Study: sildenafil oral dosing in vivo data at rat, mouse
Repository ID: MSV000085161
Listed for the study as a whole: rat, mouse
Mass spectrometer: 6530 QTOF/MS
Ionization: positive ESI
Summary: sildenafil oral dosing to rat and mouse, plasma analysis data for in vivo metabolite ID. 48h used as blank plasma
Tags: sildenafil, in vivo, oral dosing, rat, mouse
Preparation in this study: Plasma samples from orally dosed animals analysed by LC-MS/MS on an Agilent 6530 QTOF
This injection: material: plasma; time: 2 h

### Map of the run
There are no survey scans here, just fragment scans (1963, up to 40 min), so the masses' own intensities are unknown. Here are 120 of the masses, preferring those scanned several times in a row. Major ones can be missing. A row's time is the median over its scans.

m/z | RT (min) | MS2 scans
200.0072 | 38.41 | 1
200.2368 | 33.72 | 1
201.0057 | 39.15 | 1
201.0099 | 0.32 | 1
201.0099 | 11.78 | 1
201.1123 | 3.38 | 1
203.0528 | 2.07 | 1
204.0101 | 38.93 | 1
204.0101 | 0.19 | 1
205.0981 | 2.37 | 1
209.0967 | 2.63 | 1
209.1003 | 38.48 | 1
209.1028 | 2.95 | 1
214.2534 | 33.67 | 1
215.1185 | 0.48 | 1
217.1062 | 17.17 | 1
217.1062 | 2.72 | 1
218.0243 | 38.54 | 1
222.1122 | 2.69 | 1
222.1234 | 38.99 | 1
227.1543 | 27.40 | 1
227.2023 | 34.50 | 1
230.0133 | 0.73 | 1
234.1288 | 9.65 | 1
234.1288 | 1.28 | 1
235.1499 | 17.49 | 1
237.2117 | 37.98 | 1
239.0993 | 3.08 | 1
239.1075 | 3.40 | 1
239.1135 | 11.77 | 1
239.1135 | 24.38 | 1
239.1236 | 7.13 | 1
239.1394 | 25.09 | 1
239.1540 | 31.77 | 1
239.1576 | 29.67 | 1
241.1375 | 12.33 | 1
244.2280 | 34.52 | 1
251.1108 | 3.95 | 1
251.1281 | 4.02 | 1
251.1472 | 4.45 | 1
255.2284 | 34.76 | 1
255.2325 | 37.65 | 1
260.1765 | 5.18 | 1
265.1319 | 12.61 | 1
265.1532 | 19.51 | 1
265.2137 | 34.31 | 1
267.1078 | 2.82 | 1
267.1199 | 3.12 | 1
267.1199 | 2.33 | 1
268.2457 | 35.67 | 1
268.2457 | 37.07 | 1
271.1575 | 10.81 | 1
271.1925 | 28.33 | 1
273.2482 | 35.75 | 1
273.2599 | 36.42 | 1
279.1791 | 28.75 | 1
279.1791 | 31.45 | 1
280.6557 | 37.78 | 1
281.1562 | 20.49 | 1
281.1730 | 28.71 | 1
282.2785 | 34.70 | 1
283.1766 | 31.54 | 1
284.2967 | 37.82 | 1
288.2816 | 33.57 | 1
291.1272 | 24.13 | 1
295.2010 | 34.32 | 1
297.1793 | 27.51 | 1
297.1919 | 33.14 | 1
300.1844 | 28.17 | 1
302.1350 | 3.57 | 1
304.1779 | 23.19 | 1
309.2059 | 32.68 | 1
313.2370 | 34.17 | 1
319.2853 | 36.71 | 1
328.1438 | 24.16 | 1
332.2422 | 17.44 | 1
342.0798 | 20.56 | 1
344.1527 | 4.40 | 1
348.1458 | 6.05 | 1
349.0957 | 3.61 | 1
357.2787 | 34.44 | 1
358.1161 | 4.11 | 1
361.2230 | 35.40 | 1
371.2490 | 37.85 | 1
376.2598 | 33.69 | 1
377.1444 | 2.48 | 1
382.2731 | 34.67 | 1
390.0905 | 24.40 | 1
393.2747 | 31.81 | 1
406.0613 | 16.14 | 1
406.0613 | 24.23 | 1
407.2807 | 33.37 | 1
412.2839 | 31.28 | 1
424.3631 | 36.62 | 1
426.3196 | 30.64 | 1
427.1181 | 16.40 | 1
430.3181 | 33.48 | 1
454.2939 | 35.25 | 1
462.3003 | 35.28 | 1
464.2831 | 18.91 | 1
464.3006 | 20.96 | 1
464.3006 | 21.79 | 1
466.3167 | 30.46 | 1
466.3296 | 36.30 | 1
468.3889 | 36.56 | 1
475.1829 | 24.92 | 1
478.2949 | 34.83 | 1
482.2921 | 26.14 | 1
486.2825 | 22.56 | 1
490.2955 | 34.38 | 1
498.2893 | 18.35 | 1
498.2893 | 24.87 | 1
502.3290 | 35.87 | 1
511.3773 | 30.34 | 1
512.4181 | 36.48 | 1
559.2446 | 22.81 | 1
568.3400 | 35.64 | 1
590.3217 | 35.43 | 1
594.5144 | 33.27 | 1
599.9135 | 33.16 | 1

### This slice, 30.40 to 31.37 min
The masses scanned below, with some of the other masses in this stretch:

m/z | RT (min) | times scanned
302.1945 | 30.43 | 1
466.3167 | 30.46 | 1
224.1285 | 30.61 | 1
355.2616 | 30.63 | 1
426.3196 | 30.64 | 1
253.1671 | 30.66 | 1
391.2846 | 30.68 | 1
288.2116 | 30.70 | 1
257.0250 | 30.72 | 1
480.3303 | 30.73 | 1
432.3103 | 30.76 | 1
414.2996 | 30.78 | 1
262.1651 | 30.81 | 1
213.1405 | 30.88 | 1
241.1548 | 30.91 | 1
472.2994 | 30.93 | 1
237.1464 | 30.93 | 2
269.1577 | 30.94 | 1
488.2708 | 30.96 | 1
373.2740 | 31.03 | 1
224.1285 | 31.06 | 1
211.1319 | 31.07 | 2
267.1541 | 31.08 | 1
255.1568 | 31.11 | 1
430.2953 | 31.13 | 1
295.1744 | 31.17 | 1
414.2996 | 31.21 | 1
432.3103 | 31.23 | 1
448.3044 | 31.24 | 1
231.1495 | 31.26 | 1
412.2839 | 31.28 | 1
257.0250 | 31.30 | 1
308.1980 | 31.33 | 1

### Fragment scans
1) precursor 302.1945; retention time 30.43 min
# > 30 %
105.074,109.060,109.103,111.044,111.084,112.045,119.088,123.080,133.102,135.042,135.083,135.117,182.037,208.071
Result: Low-mass fragments fit 135.117 C10H15+, 133.102 C10H13+.

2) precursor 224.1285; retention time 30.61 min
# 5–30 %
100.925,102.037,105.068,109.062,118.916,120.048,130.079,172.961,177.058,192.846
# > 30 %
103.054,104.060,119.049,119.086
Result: Ion formula C12H18NO3+; adduct and structure open.
Peak assignments:
  103.054: C8H7+
  119.049: C8H7O+
  119.086: C9H11+
  130.079: C10H10+•

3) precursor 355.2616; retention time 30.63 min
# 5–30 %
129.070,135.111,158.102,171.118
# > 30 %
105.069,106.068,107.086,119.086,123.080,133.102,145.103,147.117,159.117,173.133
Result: Best ion formula, uncertain: C22H36NaO2+.
Peak assignments:
  105.069: C8H9+
  107.086: C8H11+
  119.086: C9H11+
  129.070: C10H9+
  133.102: C10H13+
  147.117: C11H15+
  159.117: C12H15+
  173.133: C13H17+

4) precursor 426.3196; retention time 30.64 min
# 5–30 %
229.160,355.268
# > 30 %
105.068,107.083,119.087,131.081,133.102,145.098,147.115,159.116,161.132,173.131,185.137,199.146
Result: Best ion formula, uncertain: C24H44NO5+. A better scan would help confirm this. Much of the strong signal is not assigned to this ion.

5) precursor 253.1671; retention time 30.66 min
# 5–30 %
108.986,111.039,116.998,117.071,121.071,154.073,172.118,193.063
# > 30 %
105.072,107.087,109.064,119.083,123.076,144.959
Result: Low-mass fragments fit 117.071 C9H9+.

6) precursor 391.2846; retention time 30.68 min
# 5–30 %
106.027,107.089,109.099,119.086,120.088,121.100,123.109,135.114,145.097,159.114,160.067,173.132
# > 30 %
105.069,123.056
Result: Ion formula C24H39O4+; adduct and structure open. Much of the strong signal is not assigned to this ion.

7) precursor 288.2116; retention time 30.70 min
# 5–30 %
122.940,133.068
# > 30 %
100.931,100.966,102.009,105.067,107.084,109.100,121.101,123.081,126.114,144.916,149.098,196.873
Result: Not annotated.

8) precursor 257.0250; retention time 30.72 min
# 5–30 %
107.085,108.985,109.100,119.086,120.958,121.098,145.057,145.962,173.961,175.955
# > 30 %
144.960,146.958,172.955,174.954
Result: Reads as inorganic or metal-containing ion.

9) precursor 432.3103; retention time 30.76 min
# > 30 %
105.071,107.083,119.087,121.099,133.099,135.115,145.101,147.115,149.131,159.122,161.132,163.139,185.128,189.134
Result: Ion formula C26H42NO4+; adduct and structure open. Much of the strong signal is not assigned to this ion.

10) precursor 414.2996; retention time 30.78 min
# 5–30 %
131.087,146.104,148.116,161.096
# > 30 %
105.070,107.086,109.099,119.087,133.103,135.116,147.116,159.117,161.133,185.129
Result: Ion formula C26H40NO3+; adduct and structure open. A better scan would help confirm this.

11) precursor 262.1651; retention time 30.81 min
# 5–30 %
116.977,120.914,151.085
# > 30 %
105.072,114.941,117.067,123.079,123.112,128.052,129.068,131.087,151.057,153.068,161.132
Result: Unassigned.

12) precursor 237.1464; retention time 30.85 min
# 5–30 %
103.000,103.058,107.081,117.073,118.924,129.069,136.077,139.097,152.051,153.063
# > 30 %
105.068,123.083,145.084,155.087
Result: Low-mass fragments fit 139.097 C6H11N4+.

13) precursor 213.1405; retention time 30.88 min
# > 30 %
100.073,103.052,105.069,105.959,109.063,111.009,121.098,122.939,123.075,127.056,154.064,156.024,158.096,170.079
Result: Unknown.

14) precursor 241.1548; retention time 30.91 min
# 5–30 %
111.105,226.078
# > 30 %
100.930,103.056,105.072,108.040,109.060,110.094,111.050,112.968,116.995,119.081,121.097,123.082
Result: Best ion formula, uncertain: C12H21N2O3+. A better scan would help confirm this. Much of the strong signal is not assigned to this ion.

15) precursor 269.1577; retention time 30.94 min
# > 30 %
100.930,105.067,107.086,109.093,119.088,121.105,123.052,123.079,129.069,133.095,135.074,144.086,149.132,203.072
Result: Best ion formula, uncertain: C15H25O2S+. Much of the strong signal is not assigned to this ion.

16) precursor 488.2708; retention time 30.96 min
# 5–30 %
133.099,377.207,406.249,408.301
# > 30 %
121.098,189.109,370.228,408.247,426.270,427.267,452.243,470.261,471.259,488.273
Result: Precursor loses H2O to 470.261.

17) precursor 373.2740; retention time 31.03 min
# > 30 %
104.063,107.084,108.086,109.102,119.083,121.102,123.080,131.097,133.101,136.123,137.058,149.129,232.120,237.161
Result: Best ion formula, uncertain: C24H37O3+. Much of the strong signal is not assigned to this ion.

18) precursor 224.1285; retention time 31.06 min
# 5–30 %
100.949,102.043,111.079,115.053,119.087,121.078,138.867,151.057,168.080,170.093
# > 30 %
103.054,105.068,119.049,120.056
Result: Best ion formula, uncertain: C12H18NO3+. A better scan would help confirm this.

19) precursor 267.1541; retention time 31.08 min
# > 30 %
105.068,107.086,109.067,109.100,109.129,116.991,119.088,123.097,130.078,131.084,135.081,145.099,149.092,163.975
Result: Low-mass fragments fit 149.092 C5H13N2O3+, 135.081 C9H11O+, 107.086 C8H11+.

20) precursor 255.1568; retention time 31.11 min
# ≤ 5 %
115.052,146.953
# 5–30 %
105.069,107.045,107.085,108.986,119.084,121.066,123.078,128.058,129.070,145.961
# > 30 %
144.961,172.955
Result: No annotation.

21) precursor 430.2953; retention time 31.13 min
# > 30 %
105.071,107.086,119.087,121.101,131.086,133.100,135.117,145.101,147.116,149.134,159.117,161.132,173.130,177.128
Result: Best ion formula, uncertain: C26H40NO4+. This ion alone may not settle the call.
Peak assignments:
  105.071: C8H9+
  107.086: C8H11+
  119.087: C9H11+
  121.101: C9H13+
  131.086: C10H11+
  135.117: C10H15+
  145.101: C11H13+
  159.117: C12H15+
  161.132: C12H17+
  177.128: C12H17O+

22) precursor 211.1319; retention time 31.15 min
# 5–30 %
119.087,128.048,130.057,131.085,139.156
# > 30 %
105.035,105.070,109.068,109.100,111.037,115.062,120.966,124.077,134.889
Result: Low-mass fragments fit 105.070 C8H9+.

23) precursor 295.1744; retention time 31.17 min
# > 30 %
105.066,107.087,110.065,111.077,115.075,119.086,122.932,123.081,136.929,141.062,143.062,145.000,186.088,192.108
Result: Low-mass fragments fit 119.086 C9H11+, 107.087 C8H11+, 105.066 C3H9N2O2+.

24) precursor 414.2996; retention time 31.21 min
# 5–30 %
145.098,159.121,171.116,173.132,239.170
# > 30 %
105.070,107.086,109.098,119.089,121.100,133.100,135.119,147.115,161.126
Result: Ion formula C26H40NO3+; adduct and structure open. A better scan would help confirm this.

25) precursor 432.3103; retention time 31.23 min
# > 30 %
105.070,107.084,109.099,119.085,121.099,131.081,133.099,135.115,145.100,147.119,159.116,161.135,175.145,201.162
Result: Best ion formula, uncertain: C26H42NO4+. This ion alone may not settle the call. Much of the strong signal is not assigned to this ion.

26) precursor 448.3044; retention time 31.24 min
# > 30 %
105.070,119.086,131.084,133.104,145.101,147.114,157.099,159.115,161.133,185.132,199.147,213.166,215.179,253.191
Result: Best ion formula, uncertain: C26H42NO5+.

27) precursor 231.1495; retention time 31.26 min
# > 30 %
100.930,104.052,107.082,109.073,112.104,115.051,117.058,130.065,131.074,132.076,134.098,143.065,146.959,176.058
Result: Best ion formula, uncertain: C14H19N2O+. Much of the strong signal is not assigned to this ion.

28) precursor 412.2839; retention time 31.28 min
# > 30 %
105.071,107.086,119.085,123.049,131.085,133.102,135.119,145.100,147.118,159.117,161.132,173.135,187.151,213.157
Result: Best ion formula, uncertain: C26H38NO3+. A better scan would help confirm this.

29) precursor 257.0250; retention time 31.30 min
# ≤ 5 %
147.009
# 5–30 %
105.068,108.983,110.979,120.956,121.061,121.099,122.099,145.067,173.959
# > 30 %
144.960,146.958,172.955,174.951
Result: Reads as inorganic or metal-containing ion.

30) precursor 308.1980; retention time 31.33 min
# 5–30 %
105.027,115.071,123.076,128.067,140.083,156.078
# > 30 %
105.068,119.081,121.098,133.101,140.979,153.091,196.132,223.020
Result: Best ion formula, uncertain: C16H26N3O3+. A better scan would help confirm this.

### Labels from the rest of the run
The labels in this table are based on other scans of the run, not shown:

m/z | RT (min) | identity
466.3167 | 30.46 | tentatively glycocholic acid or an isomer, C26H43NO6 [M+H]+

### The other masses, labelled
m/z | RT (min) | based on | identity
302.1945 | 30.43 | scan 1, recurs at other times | unassigned (perhaps background, or a peak's tail)
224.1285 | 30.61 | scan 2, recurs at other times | C12H18NO3+ (perhaps background, or a peak's tail)
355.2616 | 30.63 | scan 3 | tentatively C22H36NaO2+
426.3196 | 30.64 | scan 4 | tentatively C24H44NO5+ (the spectrum may be mixed)
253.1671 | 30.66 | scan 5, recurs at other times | unassigned (perhaps background, or a peak's tail)
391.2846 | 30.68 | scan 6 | probably C24H39O4+ (the spectrum may be mixed)
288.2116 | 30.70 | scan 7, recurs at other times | unassigned (perhaps background, or a peak's tail)
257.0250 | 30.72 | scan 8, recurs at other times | probably an inorganic or metal-containing ion (perhaps background, or a peak's tail)
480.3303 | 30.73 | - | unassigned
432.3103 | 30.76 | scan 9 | probably C26H42NO4+ (the spectrum may be mixed)
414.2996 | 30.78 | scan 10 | probably C26H40NO3+
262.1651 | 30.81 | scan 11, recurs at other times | unassigned (perhaps background, or a peak's tail)
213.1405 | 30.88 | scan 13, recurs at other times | unassigned (perhaps background, or a peak's tail)
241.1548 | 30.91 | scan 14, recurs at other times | tentatively C12H21N2O3+ (the spectrum may be mixed) (perhaps background, or a peak's tail)
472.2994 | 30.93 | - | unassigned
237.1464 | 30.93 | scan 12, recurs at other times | unassigned (perhaps background, or a peak's tail)
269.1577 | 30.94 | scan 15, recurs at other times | tentatively C15H25O2S+ (the spectrum may be mixed) (perhaps background, or a peak's tail)
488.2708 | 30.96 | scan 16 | unassigned
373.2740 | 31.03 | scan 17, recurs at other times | tentatively C24H37O3+ (the spectrum may be mixed) (perhaps background, or a peak's tail)
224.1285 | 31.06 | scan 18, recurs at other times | tentatively C12H18NO3+ (perhaps background, or a peak's tail)
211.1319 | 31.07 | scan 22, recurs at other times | unassigned (perhaps background, or a peak's tail)
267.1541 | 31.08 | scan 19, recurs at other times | unassigned (perhaps background, or a peak's tail)
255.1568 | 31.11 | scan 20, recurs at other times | unassigned (perhaps background, or a peak's tail)
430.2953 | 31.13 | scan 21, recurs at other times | tentatively C26H40NO4+ (perhaps background, or a peak's tail)
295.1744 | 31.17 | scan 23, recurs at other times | unassigned (perhaps background, or a peak's tail)
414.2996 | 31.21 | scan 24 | probably C26H40NO3+
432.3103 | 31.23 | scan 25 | tentatively C26H42NO4+ (the spectrum may be mixed)
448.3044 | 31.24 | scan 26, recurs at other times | tentatively C26H42NO5+ (perhaps background, or a peak's tail)
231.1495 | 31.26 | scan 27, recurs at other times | tentatively C14H19N2O+ (the spectrum may be mixed) (perhaps background, or a peak's tail)
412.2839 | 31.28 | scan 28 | tentatively C26H38NO3+
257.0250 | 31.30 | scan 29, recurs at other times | probably an inorganic or metal-containing ion (perhaps background, or a peak's tail)
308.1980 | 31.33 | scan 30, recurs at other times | tentatively C16H26N3O3+ (perhaps background, or a peak's tail)